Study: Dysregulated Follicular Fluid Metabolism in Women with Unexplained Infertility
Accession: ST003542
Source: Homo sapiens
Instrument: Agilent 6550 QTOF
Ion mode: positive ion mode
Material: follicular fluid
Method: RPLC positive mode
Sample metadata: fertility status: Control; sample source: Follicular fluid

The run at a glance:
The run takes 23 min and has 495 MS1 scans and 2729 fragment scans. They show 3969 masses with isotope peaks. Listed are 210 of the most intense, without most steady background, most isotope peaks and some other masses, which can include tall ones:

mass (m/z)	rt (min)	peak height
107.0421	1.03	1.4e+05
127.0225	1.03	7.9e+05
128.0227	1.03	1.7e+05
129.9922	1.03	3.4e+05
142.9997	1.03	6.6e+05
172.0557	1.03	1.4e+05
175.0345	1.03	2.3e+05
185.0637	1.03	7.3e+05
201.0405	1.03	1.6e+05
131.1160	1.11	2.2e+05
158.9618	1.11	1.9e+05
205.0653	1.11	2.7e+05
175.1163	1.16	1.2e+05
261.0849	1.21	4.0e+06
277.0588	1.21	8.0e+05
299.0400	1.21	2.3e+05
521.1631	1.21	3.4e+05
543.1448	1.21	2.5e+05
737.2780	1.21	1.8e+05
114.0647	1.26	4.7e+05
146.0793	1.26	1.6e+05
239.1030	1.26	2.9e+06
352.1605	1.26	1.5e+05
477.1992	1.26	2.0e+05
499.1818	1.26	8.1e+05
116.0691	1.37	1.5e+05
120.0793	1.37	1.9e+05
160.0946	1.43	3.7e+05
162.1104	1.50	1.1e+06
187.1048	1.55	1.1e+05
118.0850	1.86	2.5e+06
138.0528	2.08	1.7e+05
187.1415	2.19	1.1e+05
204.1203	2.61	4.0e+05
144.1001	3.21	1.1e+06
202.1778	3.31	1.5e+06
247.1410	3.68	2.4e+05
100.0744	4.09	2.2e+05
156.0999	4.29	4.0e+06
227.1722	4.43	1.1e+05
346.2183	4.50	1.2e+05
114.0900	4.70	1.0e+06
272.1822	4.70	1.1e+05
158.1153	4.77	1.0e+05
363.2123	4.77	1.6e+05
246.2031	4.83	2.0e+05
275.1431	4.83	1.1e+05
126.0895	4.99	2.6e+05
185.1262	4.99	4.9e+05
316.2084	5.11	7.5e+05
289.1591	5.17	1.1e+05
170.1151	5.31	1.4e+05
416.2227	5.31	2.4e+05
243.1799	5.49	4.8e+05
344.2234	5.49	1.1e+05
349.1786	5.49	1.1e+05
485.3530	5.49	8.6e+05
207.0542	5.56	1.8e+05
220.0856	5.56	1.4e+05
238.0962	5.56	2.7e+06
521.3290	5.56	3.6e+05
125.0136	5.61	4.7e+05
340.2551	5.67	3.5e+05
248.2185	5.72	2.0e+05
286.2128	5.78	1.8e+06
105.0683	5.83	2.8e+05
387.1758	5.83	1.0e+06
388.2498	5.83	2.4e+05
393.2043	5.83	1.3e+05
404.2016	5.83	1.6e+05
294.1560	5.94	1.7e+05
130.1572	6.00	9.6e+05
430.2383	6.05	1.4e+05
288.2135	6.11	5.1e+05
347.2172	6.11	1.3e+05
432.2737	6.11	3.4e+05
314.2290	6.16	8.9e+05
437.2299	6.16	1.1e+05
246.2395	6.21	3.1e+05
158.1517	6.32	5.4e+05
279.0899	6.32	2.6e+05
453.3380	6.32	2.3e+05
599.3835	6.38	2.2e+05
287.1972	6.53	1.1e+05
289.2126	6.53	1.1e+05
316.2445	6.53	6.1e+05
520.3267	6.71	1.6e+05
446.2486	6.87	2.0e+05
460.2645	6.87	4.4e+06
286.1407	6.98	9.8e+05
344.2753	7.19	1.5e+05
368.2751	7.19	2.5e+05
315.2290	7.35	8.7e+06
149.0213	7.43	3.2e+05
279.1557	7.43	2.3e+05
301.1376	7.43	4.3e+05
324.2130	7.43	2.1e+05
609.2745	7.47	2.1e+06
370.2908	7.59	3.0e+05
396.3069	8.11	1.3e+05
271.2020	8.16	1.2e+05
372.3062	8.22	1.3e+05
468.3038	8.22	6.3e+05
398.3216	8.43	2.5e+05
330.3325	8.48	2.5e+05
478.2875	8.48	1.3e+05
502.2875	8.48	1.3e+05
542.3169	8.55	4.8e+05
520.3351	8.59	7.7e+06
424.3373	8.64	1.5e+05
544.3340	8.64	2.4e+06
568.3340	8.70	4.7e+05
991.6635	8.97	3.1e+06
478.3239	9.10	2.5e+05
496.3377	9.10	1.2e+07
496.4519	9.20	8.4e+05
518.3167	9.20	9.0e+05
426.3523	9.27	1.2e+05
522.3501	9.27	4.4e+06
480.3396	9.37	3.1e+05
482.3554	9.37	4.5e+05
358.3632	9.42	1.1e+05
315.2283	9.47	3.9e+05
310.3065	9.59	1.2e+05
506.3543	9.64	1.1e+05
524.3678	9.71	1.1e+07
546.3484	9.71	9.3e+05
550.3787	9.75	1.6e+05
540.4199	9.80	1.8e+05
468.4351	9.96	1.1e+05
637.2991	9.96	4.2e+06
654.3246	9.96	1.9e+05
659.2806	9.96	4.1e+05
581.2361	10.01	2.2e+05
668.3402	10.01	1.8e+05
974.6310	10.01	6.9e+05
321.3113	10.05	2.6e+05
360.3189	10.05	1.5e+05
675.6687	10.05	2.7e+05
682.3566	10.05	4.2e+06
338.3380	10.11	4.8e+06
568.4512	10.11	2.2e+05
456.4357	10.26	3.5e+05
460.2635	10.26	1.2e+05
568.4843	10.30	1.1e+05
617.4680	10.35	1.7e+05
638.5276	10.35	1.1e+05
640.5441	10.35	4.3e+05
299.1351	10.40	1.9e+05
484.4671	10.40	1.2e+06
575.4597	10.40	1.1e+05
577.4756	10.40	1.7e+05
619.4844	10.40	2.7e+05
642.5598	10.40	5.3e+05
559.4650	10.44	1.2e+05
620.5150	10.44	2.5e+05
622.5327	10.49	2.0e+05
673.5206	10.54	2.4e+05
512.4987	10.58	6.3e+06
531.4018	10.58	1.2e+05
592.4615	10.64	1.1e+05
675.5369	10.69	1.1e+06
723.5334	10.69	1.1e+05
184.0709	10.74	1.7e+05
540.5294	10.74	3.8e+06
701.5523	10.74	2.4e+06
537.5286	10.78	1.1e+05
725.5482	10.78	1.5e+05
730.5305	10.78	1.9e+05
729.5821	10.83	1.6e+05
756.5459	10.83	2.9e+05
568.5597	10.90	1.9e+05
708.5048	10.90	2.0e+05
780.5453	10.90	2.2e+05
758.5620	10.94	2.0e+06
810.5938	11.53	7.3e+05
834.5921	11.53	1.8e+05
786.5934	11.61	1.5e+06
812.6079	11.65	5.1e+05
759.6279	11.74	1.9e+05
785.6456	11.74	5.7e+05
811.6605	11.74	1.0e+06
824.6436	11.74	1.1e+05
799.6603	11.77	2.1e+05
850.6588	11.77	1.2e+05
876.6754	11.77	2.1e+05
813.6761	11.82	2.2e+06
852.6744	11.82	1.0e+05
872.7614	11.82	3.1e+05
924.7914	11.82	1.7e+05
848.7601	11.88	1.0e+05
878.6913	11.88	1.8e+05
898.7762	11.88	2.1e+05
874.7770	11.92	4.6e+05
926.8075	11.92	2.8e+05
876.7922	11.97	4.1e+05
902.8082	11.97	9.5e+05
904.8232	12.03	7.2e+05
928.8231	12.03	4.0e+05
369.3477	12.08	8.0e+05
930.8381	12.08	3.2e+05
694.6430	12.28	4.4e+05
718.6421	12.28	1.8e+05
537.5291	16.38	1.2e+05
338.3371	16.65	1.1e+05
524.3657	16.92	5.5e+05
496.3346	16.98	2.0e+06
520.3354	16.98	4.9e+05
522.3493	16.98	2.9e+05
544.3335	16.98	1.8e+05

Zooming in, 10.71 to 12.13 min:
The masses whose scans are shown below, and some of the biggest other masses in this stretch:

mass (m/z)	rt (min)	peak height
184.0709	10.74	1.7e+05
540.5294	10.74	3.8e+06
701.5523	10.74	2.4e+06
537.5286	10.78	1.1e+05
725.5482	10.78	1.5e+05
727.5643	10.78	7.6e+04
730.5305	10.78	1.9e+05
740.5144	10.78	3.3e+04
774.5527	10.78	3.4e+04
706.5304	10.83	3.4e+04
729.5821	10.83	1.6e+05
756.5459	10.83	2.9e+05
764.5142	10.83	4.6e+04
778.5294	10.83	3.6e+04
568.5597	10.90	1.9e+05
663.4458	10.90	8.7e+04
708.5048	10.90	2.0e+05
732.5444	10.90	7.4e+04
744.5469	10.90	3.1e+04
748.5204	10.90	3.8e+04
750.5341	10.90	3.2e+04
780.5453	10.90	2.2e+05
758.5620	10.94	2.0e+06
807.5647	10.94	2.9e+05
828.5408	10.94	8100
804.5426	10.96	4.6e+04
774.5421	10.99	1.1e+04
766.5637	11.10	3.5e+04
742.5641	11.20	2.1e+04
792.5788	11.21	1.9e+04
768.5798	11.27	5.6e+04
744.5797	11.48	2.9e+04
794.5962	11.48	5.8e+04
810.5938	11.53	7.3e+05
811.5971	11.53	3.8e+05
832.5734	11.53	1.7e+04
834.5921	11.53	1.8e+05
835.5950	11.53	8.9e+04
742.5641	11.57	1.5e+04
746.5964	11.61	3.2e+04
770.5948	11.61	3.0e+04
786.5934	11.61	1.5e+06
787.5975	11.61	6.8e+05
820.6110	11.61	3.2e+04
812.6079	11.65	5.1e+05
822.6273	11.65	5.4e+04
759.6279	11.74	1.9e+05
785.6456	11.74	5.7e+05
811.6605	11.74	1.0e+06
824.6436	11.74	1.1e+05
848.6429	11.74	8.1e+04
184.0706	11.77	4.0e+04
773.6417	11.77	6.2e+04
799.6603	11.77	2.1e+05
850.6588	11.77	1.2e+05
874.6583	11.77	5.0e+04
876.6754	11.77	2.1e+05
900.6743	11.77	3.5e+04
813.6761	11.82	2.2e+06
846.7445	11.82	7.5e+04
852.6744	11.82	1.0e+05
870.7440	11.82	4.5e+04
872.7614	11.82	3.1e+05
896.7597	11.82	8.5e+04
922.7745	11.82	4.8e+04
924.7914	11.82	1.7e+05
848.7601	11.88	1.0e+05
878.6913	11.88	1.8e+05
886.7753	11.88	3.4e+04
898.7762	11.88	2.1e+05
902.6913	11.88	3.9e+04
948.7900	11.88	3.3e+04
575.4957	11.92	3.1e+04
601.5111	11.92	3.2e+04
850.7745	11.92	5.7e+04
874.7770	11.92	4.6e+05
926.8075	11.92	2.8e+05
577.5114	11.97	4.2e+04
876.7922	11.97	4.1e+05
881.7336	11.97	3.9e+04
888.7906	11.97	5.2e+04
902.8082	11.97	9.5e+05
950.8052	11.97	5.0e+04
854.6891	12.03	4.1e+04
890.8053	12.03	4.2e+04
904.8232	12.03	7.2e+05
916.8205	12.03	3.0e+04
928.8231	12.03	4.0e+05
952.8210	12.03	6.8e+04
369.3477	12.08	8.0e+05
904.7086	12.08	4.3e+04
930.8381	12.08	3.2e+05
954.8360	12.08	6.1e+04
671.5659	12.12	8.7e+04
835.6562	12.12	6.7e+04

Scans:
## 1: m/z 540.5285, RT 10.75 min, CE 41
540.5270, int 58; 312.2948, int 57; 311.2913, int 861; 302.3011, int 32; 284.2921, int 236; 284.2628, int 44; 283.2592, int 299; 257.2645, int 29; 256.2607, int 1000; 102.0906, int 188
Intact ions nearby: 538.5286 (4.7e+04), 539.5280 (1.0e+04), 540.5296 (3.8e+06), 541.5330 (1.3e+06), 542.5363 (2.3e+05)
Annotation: Composition C34H70NO3+; not identified further. Confidence 0.99.
Annotated peaks: 102.0906 = C5H12NO+; 256.2607 = C16H34NO+; 283.2592 = C18H35O2+; 284.2921 = C18H38NO+; 311.2913 = C20H39O2+; 540.5270 = C34H70NO3+ precursor

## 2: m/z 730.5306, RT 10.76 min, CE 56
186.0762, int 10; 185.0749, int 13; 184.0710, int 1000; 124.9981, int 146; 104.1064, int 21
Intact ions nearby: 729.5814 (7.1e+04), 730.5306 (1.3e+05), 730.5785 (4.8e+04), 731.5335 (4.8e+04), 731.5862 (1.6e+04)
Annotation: Fragments are those of a phosphatidylcholine. Mass fits PC 32:2, C40H76NO8P, as [M+H]+.
Annotated peaks: 124.9981 = C2H6O4P+; 184.0710 = C5H15NO4P+

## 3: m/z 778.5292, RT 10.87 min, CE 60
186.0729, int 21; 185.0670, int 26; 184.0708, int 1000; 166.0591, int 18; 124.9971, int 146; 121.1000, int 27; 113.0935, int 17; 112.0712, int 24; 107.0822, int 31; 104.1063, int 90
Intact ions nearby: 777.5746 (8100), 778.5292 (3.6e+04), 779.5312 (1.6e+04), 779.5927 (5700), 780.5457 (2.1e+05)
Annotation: Ion C44H77NO8P+, likely [M+H]+ of C44H76NO8P; structure open. Confidence 0.93. Likely class: Glycerophospholipids.
Annotated peaks: 104.1063 = C5H14NO+; 184.0708 = C5H15NO4P+

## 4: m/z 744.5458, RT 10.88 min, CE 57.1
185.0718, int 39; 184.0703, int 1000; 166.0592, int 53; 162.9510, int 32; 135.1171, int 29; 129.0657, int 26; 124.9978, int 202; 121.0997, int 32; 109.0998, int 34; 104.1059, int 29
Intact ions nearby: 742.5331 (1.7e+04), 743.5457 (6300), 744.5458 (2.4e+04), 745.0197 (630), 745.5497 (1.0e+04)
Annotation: Composition C41H79NO8P+; not identified further. This scan alone may not settle the call.

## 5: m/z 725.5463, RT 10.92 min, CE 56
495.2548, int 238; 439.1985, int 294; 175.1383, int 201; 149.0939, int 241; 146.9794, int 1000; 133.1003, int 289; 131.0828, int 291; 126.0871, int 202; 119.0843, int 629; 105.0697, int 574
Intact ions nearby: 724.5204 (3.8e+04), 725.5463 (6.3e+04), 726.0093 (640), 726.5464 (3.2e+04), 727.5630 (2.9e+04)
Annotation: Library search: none. No confident formula. Low-mass fragments fit 133.1003 C10H13+, 119.0843 C9H11+, 105.0697 C8H9+.

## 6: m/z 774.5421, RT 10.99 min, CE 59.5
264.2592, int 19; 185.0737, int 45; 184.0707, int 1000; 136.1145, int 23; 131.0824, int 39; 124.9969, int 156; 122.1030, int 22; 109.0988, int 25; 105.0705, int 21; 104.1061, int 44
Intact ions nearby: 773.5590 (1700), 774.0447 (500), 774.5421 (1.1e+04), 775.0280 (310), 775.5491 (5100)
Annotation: Tentative composition C45H77NO7P+. This ion alone may not settle the call. Confidence 0.54.
Annotated peaks: 104.1061 = C5H14NO+; 184.0707 = C5H15NO4P+

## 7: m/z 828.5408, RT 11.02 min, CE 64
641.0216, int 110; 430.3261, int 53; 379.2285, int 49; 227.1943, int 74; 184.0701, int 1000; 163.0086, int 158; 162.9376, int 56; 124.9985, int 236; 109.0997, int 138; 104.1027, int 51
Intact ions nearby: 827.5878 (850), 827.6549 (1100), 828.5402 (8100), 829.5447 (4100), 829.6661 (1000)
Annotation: Tentative composition C46H80NNaO8P+. This ion alone may not settle the call. Confidence 0.84.
Annotated peaks: 109.0997 = C8H13+

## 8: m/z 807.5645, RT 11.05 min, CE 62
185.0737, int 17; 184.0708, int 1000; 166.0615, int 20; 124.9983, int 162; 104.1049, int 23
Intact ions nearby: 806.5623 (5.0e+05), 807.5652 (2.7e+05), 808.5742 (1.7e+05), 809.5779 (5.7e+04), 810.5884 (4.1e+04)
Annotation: Likely the lipid PC 38:6 (C46H80NO8P, [M+H]+). The selected precursor is its M+1 isotope peak. Confidence 0.88.

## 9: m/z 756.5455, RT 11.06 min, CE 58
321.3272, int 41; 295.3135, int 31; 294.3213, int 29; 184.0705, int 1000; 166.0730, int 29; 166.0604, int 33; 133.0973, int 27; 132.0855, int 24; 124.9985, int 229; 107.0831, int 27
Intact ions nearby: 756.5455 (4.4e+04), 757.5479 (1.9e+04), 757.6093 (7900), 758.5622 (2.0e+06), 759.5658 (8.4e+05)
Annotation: PC 34:3, C42H78NO8P, [M+H]+; phosphatidylcholine by its class-specific fragments. Sum composition; the individual chains are not resolved.
Annotated peaks: 124.9985 = C2H6O4P+

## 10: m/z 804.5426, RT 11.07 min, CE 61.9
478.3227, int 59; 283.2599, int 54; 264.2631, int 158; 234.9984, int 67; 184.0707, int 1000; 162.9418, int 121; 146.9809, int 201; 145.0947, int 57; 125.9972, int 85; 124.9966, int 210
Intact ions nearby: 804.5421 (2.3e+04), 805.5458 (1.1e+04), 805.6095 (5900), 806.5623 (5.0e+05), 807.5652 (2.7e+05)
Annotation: Likely the lipid PC 38:7 (C46H78NO8P, [M+H]+). This scan alone may not settle the call. Confidence 0.77.
Annotated peaks: 162.9418 = C3O6P+; 184.0707 = C5H15NO4P+; 234.9984 = C7H8O7P+; 283.2599 = C18H35O2+; 478.3227 = C24H49NO6P+

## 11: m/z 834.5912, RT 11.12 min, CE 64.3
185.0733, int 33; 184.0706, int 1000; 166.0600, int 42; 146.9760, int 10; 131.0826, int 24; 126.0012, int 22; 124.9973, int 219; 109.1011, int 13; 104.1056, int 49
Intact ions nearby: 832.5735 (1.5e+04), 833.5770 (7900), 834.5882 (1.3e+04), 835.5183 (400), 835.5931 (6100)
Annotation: Level 3: PC 40:6 | C48H84NO8P | [M+H]+.
Annotated peaks: 104.1056 = C5H14NO+

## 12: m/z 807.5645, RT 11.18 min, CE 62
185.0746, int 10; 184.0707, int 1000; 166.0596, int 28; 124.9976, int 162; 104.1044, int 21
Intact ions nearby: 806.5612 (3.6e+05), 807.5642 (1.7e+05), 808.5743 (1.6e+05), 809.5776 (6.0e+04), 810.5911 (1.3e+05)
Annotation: Composition C46H81NO8P+; not identified further. The selected precursor is its M+1 isotope peak. Confidence 0.94.

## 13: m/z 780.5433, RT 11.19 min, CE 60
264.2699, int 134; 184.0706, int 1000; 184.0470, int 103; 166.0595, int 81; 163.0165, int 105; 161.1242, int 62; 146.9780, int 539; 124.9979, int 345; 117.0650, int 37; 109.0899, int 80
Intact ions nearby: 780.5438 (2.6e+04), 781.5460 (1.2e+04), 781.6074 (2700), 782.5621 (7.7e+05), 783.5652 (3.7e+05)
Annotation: Tentative composition C44H79NO8P+. Confidence 0.85.
Annotated peaks: 124.9979 = C2H6O4P+

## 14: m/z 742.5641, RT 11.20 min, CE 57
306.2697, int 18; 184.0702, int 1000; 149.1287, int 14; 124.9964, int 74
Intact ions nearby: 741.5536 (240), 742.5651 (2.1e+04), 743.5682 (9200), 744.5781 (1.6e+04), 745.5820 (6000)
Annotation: Tentative composition C42H81NO7P+. This scan alone may not settle the call.

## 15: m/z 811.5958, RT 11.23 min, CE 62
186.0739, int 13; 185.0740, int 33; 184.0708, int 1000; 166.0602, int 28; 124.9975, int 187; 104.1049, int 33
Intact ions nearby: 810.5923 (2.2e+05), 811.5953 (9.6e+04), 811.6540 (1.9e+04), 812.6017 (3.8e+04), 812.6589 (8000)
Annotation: [M+H]+ of PC 38:4, C46H84NO8P. The selected precursor is its M+1 isotope peak. Confidence 0.90.

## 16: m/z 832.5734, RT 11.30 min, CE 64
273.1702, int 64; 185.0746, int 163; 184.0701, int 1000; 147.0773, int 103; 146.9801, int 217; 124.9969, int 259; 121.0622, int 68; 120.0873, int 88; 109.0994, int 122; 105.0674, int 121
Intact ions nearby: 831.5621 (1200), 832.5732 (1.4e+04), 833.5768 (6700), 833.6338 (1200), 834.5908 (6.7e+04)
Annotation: Tentative composition C48H83NO8P+. This scan alone may not settle the call.

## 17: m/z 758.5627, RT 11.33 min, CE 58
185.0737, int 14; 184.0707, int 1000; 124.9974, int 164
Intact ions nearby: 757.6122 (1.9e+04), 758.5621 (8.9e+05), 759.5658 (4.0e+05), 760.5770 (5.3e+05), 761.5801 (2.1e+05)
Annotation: [M+H]+ of PC 34:2, C42H80NO8P. Confidence 0.97.
Annotated peaks: 184.0707 = C5H15NO4P+

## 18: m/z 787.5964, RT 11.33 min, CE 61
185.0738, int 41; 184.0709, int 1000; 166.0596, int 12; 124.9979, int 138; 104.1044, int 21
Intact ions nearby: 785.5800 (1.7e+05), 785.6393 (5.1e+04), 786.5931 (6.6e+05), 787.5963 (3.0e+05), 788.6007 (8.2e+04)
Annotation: Tentative composition C44H85NO8P+. The selected precursor is its M+1 isotope peak. Confidence 0.87.

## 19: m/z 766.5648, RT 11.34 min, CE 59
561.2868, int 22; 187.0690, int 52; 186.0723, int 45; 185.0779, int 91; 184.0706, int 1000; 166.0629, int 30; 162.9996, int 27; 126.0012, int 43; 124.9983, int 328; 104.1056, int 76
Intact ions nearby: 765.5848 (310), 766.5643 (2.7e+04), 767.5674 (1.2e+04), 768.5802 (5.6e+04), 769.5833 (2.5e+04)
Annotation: [M+H]+ of PC O-36:5, C44H80NO7P (rule-based lipid annotation). Sum composition; the individual chains are not resolved.
Annotated peaks: 104.1056 = C5H14NO+; 124.9983 = C2H6O4P+

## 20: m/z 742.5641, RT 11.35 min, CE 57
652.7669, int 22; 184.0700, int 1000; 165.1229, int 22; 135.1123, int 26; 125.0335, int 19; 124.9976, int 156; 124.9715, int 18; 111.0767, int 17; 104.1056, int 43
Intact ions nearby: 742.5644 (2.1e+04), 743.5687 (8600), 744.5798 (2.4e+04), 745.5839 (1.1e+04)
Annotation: Tentative composition C42H81NO7P+. This scan alone may not settle the call.

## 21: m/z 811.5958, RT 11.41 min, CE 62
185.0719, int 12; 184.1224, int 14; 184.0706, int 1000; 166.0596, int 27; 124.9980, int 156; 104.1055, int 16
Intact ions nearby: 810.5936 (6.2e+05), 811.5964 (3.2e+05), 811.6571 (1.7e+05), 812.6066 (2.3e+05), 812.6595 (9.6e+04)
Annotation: Composition C46H85NO8P+; not identified further. The selected precursor is its M+1 isotope peak. Confidence 0.98.

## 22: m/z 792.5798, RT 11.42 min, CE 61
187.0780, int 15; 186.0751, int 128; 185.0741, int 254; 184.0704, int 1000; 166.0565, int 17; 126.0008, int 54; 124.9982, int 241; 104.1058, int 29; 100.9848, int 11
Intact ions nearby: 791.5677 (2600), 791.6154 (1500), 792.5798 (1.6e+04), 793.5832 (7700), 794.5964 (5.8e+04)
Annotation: Composition C46H83NO7P+; not identified further. Confidence 1.00.
Annotated peaks: 124.9982 = C2H6O4P+

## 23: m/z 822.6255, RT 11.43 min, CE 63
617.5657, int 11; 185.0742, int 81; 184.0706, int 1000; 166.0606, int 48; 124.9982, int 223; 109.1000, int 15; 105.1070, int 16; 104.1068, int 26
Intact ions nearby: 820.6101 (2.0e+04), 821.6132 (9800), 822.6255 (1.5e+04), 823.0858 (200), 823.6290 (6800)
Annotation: Tentative composition C48H89NO7P+. This scan alone may not settle the call. Confidence 0.88.
Annotated peaks: 124.9982 = C2H6O4P+; 166.0606 = C5H13NO3P+

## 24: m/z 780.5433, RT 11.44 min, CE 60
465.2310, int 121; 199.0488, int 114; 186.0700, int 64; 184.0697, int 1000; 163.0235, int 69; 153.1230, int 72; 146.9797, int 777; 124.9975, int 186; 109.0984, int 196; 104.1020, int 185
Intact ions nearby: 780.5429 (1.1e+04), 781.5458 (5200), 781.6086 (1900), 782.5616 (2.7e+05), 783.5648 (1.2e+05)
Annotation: Elutes with scan 17, and the two masses fit one molecule, C42H80NO8P, as [M+H]+ there and [M+Na]+ here. From this scan alone: Tentative composition C44H79NO8P+. This scan alone may not settle the call.

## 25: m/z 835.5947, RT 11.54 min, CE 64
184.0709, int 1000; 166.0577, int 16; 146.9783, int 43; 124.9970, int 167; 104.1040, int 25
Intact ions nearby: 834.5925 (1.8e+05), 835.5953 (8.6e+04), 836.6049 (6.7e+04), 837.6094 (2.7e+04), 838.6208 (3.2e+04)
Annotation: Tentatively the lipid PC 40:6 (C48H84NO8P, [M+H]+). The selected precursor is its M+1 isotope peak. Confidence 0.63.

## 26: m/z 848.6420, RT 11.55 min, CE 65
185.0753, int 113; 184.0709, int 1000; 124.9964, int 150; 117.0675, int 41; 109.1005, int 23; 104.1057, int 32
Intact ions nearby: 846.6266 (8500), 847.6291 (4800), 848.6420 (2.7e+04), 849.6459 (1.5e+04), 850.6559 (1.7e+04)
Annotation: [M+H]+ of PC O-42:6, C50H90NO7P (rule-based lipid annotation). Sum composition; the individual chains are not resolved.
Annotated peaks: 184.0709 = C5H15NO4P+

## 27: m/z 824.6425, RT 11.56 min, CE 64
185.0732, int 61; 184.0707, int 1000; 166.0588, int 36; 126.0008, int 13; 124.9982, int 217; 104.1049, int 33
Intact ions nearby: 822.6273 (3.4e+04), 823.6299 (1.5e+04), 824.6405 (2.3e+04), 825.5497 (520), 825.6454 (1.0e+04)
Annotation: [M+H]+ of PC O-40:4, C48H90NO7P (rule-based lipid annotation). Only the total of carbons and double bonds is known.
Annotated peaks: 124.9982 = C2H6O4P+

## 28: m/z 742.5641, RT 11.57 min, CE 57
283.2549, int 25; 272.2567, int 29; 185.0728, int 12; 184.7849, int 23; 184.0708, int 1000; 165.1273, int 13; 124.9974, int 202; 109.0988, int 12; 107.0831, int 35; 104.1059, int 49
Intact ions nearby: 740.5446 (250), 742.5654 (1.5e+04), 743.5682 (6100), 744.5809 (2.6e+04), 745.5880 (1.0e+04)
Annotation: Ion C42H81NO7P+, likely [M+H]+ of C42H80NO7P; structure open. Confidence 0.87. Likely class: Glycerophospholipids.
Annotated peaks: 104.1059 = C5H14NO+; 184.0708 = C5H15NO4P+

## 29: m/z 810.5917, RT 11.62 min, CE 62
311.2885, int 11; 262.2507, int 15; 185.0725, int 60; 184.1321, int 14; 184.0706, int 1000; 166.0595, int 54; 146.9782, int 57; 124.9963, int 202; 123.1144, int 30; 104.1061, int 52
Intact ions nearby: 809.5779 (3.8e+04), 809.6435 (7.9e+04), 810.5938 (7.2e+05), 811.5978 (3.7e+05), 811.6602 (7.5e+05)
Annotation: Composition C46H85NO8P+; not identified further. Confidence 1.00. Likely class: Glycerophospholipids.
Annotated peaks: 104.1061 = C5H14NO+

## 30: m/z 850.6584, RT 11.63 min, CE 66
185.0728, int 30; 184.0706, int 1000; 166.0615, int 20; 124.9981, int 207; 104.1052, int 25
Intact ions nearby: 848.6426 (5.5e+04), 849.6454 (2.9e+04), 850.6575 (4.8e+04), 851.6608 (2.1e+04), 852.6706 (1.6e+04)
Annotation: [M+H]+ of PC O-42:5, C50H92NO7P (rule-based lipid annotation).
Annotated peaks: 124.9981 = C2H6O4P+

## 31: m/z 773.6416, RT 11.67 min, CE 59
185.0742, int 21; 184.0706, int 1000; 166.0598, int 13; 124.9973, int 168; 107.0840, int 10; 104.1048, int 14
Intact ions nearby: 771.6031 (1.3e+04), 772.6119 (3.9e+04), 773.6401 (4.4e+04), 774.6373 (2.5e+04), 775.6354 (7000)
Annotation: Composition C44H90N2O6P+; not identified further.

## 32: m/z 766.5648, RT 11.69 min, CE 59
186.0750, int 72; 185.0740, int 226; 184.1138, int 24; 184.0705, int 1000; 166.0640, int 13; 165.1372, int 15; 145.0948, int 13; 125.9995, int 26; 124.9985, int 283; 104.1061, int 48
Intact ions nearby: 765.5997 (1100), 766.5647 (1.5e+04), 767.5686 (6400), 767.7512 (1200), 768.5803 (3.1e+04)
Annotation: Composition C44H81NO7P+; not identified further. Confidence 1.00.
Annotated peaks: 104.1061 = C5H14NO+; 124.9985 = C2H6O4P+

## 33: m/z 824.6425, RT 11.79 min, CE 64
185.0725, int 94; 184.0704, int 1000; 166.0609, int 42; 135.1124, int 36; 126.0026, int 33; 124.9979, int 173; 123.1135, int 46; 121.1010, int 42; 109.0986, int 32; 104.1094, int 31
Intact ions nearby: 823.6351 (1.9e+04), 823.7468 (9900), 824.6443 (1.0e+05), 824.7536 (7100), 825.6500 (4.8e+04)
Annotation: Tentative composition C48H89NO7P+. The selected precursor is its M+2 isotope peak. Confidence 0.51.

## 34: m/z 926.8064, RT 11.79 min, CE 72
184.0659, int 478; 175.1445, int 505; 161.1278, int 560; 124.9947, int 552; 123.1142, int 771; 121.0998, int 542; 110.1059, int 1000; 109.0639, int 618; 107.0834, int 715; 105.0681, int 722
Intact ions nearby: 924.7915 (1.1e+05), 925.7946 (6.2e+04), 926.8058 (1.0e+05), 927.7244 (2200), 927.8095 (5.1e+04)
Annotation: Composition C59H108NO6+; not identified further. Much of the strong signal is not assigned to this ion.

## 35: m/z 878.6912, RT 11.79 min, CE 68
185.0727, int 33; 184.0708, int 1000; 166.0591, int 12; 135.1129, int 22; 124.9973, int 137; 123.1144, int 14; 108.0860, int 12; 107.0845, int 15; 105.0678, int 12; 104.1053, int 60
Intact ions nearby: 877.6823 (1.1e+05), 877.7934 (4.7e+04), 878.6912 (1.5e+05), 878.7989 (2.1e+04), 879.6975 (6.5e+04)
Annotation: Lipid: PC O-44:5 (C52H96NO7P, [M+H]+).
Annotated peaks: 104.1053 = C5H14NO+; 184.0708 = C5H15NO4P+

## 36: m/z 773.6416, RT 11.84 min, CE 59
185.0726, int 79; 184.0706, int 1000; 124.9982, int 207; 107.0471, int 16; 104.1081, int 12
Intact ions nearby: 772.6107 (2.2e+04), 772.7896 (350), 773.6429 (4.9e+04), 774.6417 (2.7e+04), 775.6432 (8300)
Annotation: Composition C44H90N2O6P+; not identified further.

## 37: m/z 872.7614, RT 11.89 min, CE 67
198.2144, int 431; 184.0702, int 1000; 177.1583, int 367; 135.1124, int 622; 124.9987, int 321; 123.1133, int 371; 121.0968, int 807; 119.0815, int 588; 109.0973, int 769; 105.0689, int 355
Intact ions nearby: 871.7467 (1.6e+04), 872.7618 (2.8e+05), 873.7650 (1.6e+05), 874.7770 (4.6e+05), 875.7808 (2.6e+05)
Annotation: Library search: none. No confident formula. Low-mass fragments fit 105.0689 C8H9+.

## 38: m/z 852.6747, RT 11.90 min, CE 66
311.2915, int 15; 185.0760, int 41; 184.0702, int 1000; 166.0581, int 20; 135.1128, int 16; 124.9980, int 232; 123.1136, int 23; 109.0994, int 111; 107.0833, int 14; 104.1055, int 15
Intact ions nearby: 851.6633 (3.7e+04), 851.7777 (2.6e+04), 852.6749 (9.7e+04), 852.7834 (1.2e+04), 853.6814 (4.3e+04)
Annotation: Lipid: PC O-42:4 (C50H94NO7P, [M+H]+). Sum composition; the individual chains are not resolved.
Annotated peaks: 109.0994 = C8H13+; 124.9980 = C2H6O4P+

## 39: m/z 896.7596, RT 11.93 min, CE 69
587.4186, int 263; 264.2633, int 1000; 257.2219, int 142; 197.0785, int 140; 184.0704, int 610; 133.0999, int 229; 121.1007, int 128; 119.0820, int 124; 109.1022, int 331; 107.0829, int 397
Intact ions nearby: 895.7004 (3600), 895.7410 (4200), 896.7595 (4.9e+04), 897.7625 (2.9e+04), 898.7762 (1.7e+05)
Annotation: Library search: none. No confident formula. Low-mass fragments fit 133.0999 C10H13+, 121.1007 C9H13+.

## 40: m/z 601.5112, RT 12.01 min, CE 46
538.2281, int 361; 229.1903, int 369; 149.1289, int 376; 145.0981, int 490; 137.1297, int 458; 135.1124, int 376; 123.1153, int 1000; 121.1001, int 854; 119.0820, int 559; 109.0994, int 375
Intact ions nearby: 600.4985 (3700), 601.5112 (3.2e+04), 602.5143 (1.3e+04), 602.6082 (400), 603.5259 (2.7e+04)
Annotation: Tentative composition C39H69O4+. This scan alone may not settle the call. Much of the strong signal is not assigned to this ion.

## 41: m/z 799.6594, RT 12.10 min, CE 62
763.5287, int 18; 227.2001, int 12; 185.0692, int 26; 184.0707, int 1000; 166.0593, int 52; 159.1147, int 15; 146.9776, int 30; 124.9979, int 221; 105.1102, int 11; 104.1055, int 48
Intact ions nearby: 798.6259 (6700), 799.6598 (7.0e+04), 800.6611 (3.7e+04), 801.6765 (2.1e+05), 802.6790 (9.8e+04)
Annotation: Composition C46H92N2O6P+; not identified further.

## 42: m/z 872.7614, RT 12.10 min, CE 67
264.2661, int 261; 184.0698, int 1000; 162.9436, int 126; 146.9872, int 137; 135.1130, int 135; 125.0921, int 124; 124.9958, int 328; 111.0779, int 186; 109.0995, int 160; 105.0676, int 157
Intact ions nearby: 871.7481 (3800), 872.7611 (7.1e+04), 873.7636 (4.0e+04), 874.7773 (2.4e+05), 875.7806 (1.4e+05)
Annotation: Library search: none. No confident formula. Low-mass fragments fit 109.0995 C8H13+.

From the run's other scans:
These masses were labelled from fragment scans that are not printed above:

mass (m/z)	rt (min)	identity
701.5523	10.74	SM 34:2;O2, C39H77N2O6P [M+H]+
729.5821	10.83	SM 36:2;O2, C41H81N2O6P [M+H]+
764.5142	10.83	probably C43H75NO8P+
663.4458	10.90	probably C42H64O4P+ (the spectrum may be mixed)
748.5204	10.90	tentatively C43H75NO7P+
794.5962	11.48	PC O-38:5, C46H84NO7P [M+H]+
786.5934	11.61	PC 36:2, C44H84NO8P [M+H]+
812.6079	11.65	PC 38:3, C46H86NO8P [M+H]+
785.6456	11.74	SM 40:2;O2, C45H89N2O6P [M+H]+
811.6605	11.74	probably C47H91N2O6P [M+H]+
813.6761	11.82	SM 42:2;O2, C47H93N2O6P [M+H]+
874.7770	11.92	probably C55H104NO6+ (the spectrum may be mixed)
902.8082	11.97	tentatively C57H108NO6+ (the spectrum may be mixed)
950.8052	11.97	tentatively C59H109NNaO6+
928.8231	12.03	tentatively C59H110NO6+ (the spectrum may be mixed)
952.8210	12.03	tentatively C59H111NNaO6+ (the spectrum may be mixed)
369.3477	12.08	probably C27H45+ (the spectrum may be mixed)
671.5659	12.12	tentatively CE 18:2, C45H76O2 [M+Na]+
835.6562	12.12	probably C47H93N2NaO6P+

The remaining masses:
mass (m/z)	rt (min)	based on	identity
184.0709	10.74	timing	probably an in-source fragment of the molecule that gives 730.5305 (PC 32:2)
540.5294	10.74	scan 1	C34H70NO3+
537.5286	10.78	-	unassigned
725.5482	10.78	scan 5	unassigned
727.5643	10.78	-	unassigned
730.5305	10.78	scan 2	PC 32:2, C40H76NO8P [M+H]+
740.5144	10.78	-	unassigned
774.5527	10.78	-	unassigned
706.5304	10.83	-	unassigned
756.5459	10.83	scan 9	PC 34:3, C42H78NO8P [M+H]+
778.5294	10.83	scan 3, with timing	probably C44H76NO8P [M+H]+, though it may just be [M+Na]+ of the molecule that gives 756.5459 (PC 34:3)
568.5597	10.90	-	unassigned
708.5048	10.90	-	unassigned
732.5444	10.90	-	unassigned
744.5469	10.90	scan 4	probably C41H79NO8P+
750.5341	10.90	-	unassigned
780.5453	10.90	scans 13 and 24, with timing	tentatively C44H79NO8P+, though it may just be [M+Na]+ of the molecule that gives 758.5620 (PC 34:2)
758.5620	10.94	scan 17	PC 34:2, C42H80NO8P [M+H]+
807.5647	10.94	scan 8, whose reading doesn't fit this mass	unassigned
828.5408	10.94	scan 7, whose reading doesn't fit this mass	unassigned
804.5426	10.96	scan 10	likely PC 38:7, C46H78NO8P [M+H]+
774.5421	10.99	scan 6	tentatively C45H77NO7P+
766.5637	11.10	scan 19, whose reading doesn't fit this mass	unassigned
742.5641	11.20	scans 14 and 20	tentatively C42H81NO7P+
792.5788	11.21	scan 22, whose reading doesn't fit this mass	unassigned
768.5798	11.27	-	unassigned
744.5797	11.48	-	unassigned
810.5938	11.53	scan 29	C46H85NO8P+
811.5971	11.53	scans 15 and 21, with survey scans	probably an isotope peak of 810.5938
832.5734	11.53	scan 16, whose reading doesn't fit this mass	unassigned
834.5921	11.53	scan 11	PC 40:6, C48H84NO8P [M+H]+
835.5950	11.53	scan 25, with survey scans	probably an isotope peak of 834.5921
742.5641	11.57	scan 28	probably C42H80NO7P [M+H]+
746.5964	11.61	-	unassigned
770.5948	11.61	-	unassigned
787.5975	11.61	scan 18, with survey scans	probably an isotope peak of 786.5934
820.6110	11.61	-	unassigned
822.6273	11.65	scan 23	tentatively C48H89NO7P+
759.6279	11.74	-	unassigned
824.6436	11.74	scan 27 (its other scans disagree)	PC O-40:4, C48H90NO7P [M+H]+
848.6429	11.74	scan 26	PC O-42:6, C50H90NO7P [M+H]+
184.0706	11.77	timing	probably an in-source fragment of the molecule that gives 850.6588 (PC O-42:5)
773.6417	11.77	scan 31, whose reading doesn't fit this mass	unassigned
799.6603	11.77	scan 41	probably C46H92N2O6P+
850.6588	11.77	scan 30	PC O-42:5, C50H92NO7P [M+H]+
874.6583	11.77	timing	probably [M+Na]+ of the molecule that gives 852.6744 (PC O-42:4)
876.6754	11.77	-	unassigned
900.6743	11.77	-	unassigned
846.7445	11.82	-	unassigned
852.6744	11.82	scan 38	PC O-42:4, C50H94NO7P [M+H]+
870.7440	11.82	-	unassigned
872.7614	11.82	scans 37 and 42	unassigned
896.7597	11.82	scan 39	unassigned
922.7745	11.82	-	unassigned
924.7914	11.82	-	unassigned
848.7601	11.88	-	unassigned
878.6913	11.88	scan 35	PC O-44:5, C52H96NO7P [M+H]+
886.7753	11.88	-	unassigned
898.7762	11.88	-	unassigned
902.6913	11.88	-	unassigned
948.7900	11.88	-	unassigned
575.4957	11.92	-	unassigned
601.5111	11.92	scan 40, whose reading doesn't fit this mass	unassigned
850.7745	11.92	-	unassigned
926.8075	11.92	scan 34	probably C59H108NO6+ (the spectrum may be mixed)
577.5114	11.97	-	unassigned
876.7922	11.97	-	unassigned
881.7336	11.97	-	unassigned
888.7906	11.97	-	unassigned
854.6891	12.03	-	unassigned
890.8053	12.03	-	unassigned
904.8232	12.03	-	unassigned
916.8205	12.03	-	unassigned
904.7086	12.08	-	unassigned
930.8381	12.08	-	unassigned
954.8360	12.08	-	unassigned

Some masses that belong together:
- At 10.78 min, 2 masses probably come from one molecule, PC 32:2 (C40H76NO8P): 730.5305 [M+H]+ and 184.0709 fragment.
- At 11.77 min, 2 masses probably come from one molecule, PC O-42:5 (C50H92NO7P): 850.6588 [M+H]+ and 184.0706 fragment.
- At 11.82 min, 2 masses probably come from one molecule, PC O-42:4 (C50H94NO7P): 852.6744 [M+H]+ and 874.6583 [M+Na]+.